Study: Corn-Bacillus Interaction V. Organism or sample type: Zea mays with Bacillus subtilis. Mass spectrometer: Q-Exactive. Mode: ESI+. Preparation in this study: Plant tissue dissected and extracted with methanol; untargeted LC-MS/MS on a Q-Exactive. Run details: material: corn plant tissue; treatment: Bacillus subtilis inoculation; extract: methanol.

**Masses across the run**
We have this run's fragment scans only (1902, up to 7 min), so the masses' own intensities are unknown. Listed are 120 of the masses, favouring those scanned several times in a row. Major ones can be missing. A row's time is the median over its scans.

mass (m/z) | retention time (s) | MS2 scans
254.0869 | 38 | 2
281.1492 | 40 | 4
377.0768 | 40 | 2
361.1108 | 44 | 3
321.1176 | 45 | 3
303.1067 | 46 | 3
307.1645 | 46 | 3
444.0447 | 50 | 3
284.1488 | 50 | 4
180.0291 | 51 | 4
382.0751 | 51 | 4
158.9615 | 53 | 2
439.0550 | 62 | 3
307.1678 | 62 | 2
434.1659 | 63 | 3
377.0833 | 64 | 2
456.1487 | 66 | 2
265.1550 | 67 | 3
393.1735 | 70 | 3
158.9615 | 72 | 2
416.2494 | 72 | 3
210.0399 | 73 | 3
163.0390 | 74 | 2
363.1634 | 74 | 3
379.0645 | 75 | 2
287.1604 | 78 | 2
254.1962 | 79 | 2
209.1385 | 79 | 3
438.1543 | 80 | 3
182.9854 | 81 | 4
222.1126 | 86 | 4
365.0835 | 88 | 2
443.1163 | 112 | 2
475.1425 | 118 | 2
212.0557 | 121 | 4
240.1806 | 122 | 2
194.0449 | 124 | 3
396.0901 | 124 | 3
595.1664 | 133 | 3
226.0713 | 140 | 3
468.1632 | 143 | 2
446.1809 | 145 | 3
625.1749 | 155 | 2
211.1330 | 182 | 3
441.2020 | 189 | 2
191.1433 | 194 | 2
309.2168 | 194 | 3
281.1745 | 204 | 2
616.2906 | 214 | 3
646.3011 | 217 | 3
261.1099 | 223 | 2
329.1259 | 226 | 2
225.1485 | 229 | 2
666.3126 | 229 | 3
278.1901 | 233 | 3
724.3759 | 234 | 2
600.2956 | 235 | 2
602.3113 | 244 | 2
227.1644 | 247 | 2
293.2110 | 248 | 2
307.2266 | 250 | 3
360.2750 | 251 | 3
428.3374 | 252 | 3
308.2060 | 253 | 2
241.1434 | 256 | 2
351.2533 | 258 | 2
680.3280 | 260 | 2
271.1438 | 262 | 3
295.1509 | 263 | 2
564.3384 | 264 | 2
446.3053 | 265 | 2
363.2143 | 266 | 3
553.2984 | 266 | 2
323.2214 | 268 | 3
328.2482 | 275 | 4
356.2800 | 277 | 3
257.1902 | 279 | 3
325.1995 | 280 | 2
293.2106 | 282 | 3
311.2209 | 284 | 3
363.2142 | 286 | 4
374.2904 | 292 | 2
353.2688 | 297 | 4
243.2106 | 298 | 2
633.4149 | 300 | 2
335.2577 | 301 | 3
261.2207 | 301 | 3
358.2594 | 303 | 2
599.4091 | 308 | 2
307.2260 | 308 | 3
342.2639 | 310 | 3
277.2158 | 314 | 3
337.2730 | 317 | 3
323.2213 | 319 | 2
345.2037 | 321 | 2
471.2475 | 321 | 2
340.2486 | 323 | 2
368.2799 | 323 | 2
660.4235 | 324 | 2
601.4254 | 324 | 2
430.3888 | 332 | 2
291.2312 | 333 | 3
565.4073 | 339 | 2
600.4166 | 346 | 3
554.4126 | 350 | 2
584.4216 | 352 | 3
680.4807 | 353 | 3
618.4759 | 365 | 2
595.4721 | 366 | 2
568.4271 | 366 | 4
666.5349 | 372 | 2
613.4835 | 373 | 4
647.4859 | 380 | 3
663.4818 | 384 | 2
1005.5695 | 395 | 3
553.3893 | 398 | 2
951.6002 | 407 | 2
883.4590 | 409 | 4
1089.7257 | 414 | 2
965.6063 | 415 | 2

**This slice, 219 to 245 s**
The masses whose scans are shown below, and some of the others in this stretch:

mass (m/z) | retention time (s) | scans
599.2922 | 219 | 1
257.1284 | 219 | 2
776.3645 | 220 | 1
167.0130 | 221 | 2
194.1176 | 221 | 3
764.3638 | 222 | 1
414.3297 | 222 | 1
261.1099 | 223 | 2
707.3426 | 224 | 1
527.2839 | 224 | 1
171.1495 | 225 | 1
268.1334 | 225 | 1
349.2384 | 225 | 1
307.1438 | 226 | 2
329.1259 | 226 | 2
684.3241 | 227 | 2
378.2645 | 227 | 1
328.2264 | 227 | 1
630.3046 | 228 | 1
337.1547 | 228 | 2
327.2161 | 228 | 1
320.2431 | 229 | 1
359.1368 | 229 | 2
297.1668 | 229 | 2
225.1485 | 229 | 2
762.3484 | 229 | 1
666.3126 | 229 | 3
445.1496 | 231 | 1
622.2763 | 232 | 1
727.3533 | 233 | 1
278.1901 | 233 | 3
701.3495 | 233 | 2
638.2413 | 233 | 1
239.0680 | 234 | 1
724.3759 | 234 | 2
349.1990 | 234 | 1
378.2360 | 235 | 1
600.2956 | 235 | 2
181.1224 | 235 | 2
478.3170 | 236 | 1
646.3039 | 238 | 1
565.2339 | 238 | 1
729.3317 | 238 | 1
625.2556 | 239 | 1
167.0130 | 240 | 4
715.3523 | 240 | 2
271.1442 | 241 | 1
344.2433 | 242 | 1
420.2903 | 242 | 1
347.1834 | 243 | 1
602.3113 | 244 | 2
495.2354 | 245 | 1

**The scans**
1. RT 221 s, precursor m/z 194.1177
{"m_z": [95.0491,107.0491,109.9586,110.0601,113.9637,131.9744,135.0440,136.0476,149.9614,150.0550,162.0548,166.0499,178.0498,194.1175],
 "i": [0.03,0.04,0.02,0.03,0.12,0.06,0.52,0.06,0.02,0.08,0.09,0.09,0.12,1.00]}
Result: Ion C11H16NO2+, likely [M+H]+ of C11H15NO2; structure open.
Annotated peaks:
- 194.1175: precursor
- 150.0550: C8H8NO2+ (C3H8 lost)
- 135.0440: C8H7O2+ (C3H9N lost)
- 110.0601: C6H8NO+ (C5H8O lost)
- 107.0491: C7H7O+ (C4H9NO lost)
- 95.0491: C6H7O+ (C5H9NO lost)

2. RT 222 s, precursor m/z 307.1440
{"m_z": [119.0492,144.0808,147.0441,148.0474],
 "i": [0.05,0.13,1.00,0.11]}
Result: Tentatively O=C(C=Cc1ccc(O)cc1)NCCc1c[nH]c2ccccc12 (C19H18N2O2, [M+H]+). Class: Indoles and derivatives.
Possible structures for C19H18N2O2 [M+H]+ (probability):
- O=C(C=Cc1ccc(O)cc1)NCCc1c[nH]c2ccccc12 0.56
- O=C(C=Cc1ccc(O)cc1)NCCc1cc2ccccc2[nH]1 0.03
- other 0.41
Annotated peaks:
- 147.0441: C9H7O2+
- 144.0808: C10H10N+
- 119.0492: C8H7O+

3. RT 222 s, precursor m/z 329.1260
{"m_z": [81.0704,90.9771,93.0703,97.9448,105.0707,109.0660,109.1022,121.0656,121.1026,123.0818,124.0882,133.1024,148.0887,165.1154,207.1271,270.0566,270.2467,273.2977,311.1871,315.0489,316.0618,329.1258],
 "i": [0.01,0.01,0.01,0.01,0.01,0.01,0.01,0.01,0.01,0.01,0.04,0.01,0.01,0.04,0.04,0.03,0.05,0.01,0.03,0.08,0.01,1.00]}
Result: Appears at about the same time as scan 2, and the two masses fit one molecule, C19H18N2O2, as [M+H]+ there and [M+Na]+ here. The ion is then C19H18N2NaO2+.

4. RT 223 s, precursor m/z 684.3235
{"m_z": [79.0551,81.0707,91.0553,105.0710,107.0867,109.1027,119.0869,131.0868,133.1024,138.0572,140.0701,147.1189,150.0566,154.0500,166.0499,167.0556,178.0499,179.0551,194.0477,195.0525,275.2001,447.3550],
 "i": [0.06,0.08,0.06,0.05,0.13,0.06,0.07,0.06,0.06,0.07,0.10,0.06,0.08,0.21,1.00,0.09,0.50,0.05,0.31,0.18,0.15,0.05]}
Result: Low-mass fragments fit 91.0553 C7H7+, 81.0707 C6H9+, 79.0551 C6H7+.

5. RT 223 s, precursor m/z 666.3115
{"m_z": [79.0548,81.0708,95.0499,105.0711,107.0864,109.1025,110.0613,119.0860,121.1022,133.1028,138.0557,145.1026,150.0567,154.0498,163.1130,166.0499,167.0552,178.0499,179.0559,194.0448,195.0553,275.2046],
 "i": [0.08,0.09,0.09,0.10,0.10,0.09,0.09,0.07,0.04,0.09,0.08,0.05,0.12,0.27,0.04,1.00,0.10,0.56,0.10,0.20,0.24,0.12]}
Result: Low-mass fragments fit 138.0557 C7H8NO2+, 119.0860 C9H11+, 107.0864 C8H11+, 95.0499 C6H7O+, 81.0708 C6H9+, 79.0548 C6H7+.

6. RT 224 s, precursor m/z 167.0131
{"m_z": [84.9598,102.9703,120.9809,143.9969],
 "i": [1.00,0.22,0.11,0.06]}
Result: Likely inorganic or metal-containing ion.

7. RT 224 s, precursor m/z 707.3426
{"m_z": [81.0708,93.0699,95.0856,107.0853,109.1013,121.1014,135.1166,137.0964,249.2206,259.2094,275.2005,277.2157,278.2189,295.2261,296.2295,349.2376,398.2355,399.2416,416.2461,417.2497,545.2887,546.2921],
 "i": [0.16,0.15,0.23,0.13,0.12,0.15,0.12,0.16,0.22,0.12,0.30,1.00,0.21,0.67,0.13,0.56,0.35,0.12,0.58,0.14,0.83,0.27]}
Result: Precursor loses C6H10O5 to 545.2887. Low-mass fragments fit 137.0964 C9H13O+, 135.1166 C10H15+, 109.1013 C8H13+, 107.0853 C8H11+, 95.0856 C7H11+, 93.0699 C7H9+, 81.0708 C6H9+.

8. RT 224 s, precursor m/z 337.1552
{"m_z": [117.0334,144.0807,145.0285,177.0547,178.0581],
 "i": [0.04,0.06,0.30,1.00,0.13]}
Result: [M+H]+ of C20H20N2O3, probably COc1cc(C=CC(=O)NCCc2c[nH]c3ccccc23)ccc1O.
Possible structures for C20H20N2O3 [M+H]+ (probability):
- COc1cc(C=CC(=O)NCCc2c[nH]c3ccccc23)ccc1O 0.76
- other 0.24
Annotated peaks:
- 177.0547: C10H9O3+ feruloyl acylium
- 145.0285: C9H5O2+
- 144.0807: C10H10N+ (*CCc1c[nH]c2ccccc12)

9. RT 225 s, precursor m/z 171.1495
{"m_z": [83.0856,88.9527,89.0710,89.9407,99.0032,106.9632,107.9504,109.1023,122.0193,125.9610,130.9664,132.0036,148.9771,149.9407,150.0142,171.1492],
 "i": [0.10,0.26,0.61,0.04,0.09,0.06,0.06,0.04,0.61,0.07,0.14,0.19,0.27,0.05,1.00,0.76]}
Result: Ion formula probably C9H19N2O+. The call may need more than this one scan. Much of the strong signal is not assigned to this ion.

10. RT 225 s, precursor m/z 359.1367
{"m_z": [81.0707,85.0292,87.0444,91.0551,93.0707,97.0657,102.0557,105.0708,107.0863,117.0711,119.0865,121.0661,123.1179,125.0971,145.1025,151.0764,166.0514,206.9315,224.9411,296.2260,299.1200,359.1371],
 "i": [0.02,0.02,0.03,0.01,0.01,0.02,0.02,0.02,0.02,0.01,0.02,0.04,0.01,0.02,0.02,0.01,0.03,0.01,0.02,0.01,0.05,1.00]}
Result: Elutes with scan 8, and together they fit one molecule, C20H20N2O3, as [M+H]+ there and [M+Na]+ here. That would make the ion C20H20N2NaO3+.
Annotated peaks:
- 359.1371: precursor
- 151.0764: C9H11O2+
- 125.0971: C8H13O+
- 119.0865: C9H11+
- 107.0863: C8H11+
- 105.0708: C8H9+
- 102.0557: C4H8NO2+
- 97.0657: C6H9O+
- 93.0707: C7H9+
- 91.0551: C7H7+
- 87.0444: C4H7O2+
- 85.0292: C4H5O2+
- 81.0707: C6H9+

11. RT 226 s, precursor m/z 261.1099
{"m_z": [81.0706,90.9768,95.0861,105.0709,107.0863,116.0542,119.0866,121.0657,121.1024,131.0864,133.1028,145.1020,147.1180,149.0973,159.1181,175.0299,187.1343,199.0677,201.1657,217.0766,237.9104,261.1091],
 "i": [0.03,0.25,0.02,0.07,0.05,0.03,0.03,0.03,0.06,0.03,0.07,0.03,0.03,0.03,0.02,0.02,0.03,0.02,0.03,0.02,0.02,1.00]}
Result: Ion formula probably C13H18NaO4+. Another ion of the same compound would help confirm this.

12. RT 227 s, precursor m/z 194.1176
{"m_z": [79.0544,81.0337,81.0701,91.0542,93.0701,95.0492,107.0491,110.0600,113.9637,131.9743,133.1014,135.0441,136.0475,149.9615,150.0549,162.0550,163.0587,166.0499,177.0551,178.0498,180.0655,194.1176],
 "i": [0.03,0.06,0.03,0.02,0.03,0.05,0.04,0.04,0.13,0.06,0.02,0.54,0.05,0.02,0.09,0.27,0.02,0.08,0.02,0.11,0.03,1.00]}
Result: Ion C11H16NO2+, likely [M+H]+ of C11H15NO2; structure open.
Annotated peaks:
- 194.1176: precursor
- 150.0549: C8H8NO2+ (C3H8 lost)
- 135.0441: C8H7O2+ (C3H9N lost)
- 110.0600: C6H8NO+ (C5H8O lost)
- 107.0491: C7H7O+ (C4H9NO lost)
- 95.0492: C6H7O+ (C5H9NO lost)
- 93.0701: C7H9+
- 91.0542: C7H7+
- 81.0701: C6H9+
- 81.0337: C5H5O+
- 79.0544: C6H7+

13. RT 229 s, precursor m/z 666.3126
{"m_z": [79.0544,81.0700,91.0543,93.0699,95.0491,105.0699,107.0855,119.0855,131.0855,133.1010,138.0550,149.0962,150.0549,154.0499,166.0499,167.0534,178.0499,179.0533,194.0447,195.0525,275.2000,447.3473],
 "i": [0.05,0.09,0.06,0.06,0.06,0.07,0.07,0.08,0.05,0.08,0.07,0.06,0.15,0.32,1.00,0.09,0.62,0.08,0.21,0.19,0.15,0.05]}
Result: Low-mass fragments fit 131.0855 C10H11+, 119.0855 C9H11+, 107.0855 C8H11+, 105.0699 C8H9+, 93.0699 C7H9+, 91.0543 C7H7+, 81.0700 C6H9+, 79.0544 C6H7+.

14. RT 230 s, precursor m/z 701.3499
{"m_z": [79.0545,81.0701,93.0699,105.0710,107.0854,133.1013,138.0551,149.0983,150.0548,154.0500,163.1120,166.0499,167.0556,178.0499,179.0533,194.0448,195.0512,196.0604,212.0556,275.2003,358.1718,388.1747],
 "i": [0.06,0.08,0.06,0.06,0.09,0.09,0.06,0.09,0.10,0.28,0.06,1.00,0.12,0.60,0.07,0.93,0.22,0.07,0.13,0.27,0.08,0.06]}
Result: Tentative formulas, best first: C40H47F2N4O5+ 0.55. The first would be C40H46F2N4O5 as [M+H]+. Under C40H47F2N4O5+: peaks explained: 212.0556 C9H10NO5+, 150.0548 C8H8NO2+, 149.0983 C7H14FO2+, 107.0854 C8H11+, 105.0710 C5H10FO+, 93.0699 C7H9+, 81.0701 C6H9+.

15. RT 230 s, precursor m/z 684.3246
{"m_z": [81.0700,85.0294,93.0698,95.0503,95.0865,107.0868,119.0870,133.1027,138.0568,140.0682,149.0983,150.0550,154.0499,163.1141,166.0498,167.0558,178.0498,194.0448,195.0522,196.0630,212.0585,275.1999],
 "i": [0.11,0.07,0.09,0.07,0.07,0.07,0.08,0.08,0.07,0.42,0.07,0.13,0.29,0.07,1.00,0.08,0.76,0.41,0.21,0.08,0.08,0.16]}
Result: Low-mass fragments fit 95.0865 C7H11+, 93.0698 C7H9+, 85.0294 C4H5O2+, 81.0700 C6H9+.

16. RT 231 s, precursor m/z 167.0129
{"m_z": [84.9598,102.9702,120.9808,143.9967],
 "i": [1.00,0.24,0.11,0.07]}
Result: Reads as calcium adduct ion (CaC5H7N2O2+).

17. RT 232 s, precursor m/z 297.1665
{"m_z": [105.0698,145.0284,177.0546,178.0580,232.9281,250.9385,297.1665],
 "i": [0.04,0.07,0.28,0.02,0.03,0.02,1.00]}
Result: Likely inorganic or metal-containing ion. A better scan would help confirm this.

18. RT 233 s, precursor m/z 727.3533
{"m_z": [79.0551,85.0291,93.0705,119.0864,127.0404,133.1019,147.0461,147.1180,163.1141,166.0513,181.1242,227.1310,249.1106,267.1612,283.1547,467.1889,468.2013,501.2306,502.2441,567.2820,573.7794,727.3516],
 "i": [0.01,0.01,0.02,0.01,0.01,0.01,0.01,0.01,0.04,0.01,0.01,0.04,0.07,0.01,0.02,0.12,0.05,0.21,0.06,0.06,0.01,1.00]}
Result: Low-mass fragments fit 119.0864 C9H11+, 93.0705 C7H9+, 85.0291 C4H5O2+, 79.0551 C6H7+.

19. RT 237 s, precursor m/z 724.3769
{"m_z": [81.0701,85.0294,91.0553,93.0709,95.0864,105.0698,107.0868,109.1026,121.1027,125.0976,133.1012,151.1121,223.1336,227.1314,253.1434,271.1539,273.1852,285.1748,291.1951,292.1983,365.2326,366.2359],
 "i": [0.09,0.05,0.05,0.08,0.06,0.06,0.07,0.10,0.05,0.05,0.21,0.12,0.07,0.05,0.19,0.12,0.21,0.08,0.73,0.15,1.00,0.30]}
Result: Ion formula probably C33H58NO16+. Another ion of the same compound would help confirm this.
Annotated peaks:
- 365.2326: C21H33O5+
- 291.1951: C18H27O3+
- 273.1852: C18H25O2+
- 271.1539: C14H23O5+
- 253.1434: C14H21O4+
- 223.1336: C13H19O3+
- 151.1121: C10H15O+
- 105.0698: C8H9+
- 95.0864: C7H11+
- 91.0553: C7H7+
- 85.0294: C4H5O2+
- 81.0701: C6H9+

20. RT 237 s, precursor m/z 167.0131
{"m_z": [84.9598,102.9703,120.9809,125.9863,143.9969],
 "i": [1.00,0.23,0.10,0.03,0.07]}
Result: Likely inorganic or metal-containing ion.

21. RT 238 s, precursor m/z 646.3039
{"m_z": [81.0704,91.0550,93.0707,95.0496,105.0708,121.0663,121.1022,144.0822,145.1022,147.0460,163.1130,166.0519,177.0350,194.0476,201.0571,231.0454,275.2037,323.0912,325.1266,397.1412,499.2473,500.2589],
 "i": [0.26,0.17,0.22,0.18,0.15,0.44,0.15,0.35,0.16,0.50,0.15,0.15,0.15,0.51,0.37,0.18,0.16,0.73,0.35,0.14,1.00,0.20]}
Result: Low-mass fragments fit 145.1022 C11H13+, 105.0708 C8H9+, 95.0496 C6H7O+, 93.0707 C7H9+, 91.0550 C7H7+, 81.0704 C6H9+. Possible markers: 91.0550 (benzyl or tropylium).

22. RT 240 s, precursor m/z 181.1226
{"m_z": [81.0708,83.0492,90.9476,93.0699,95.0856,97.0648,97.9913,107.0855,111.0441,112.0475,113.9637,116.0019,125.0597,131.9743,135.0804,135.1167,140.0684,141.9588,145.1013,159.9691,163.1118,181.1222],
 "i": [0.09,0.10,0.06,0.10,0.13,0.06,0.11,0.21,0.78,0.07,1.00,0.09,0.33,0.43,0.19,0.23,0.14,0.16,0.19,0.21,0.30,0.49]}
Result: Ion C11H17O2+, likely [M+H]+ of C11H16O2; structure open.
Annotated peaks:
- 181.1222: precursor
- 163.1118: C11H15O+ (H2O lost)
- 145.1013: C11H13+ (2 H2O lost)
- 135.1167: C10H15+ (CH2O2 lost)
- 135.0804: C9H11O+ (C2H6O lost)
- 125.0597: C7H9O2+ (C4H8 lost)
- 111.0441: C6H7O2+ (C5H10 lost)
- 107.0855: C8H11+ (C3H6O2 lost)
- 97.0648: C6H9O+ (C5H8O lost)
- 95.0856: C7H11+ (C4H6O2 lost)
- 93.0699: C7H9+ (C4H8O2 lost)
- 83.0492: C5H7O+ (C6H10O lost)
- 81.0708: C6H9+

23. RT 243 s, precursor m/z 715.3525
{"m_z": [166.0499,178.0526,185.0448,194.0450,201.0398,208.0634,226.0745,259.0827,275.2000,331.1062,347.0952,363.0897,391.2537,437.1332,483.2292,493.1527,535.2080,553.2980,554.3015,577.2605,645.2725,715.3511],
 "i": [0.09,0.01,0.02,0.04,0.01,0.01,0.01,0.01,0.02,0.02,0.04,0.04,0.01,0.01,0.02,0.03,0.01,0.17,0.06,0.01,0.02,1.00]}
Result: Ion C33H56NaO15+, likely [M+Na]+ of C33H56O15; structure open. A better scan would help confirm this.
Annotated peaks:
- 715.3511: precursor
- 645.2725: C28H46NaO15+ (C5H10 lost)
- 577.2605: C30H41O11+
- 553.2980: C27H46NaO10+
- 363.0897: C12H20NaO11+
- 275.2000: C18H27O2+
- 259.0827: C11H15O7+
- 201.0398: C8H9O6+
- 185.0448: C8H9O5+

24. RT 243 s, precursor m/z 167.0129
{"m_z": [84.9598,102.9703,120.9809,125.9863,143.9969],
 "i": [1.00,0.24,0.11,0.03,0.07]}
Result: Likely inorganic or metal-containing ion.

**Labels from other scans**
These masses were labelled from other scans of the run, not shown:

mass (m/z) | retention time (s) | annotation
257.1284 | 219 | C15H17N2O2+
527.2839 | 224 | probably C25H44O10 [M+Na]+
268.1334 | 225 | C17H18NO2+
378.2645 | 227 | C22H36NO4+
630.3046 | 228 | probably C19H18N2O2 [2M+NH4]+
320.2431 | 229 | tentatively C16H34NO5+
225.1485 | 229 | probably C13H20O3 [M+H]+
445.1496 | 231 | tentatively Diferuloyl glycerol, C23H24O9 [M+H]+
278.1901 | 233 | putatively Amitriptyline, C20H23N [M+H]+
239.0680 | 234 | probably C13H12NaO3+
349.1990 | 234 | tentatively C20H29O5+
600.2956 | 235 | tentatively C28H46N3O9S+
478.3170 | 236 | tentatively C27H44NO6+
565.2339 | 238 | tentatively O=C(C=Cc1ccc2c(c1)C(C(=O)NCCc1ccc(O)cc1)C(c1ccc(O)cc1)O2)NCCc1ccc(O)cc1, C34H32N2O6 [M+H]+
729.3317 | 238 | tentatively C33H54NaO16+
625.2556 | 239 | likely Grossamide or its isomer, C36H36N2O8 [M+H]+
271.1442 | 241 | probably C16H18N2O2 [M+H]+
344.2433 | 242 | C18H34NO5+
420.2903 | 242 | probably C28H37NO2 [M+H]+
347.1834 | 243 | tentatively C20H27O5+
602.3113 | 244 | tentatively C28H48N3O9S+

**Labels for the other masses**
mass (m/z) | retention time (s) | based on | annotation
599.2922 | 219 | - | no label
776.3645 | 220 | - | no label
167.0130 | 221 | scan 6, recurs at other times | probably an inorganic or metal-containing ion (perhaps background, or a peak's tail)
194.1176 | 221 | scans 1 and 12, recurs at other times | probably C11H15NO2 [M+H]+ (perhaps background, or a peak's tail)
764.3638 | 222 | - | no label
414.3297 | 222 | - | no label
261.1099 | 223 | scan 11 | tentatively C13H18NaO4+
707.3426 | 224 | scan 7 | no label
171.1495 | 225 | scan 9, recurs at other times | tentatively C9H19N2O+ (the spectrum may be mixed) (perhaps background, or a peak's tail)
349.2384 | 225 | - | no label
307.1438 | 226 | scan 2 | tentatively O=C(C=Cc1ccc(O)cc1)NCCc1c[nH]c2ccccc12, C19H18N2O2 [M+H]+
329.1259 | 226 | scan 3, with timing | probably [M+Na]+ of the molecule that gives 307.1438 (tentatively O=C(C=Cc1ccc(O)cc1)NCCc1c[nH]c2ccccc12)
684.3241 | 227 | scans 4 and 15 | no label
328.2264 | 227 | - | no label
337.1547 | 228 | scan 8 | likely COc1cc(C=CC(=O)NCCc2c[nH]c3ccccc23)ccc1O, C20H20N2O3 [M+H]+
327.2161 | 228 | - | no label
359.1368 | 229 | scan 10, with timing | probably [M+Na]+ of the molecule that gives 337.1547 (likely COc1cc(C=CC(=O)NCCc2c[nH]c3ccccc23)ccc1O)
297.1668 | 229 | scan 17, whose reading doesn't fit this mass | no label
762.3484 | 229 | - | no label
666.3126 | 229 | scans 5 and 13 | no label
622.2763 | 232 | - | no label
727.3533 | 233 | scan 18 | no label
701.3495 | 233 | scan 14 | no label
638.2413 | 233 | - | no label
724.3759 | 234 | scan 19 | tentatively C33H58NO16+
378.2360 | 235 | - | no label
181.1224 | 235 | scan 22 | probably C11H16O2 [M+H]+
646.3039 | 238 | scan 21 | no label
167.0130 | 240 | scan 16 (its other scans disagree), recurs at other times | probably a calcium adduct ion (perhaps background, or a peak's tail)
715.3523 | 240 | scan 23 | probably C33H56O15 [M+Na]+
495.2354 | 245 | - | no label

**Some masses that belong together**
- At 226 s, 2 masses probably come from one molecule, tentatively O=C(C=Cc1ccc(O)cc1)NCCc1c[nH]c2ccccc12 (C19H18N2O2): 307.1438 [M+H]+ and 329.1259 [M+Na]+.
- At 228 s, 2 masses probably come from one molecule, likely COc1cc(C=CC(=O)NCCc2c[nH]c3ccccc23)ccc1O (C20H20N2O3): 337.1547 [M+H]+ and 359.1368 [M+Na]+.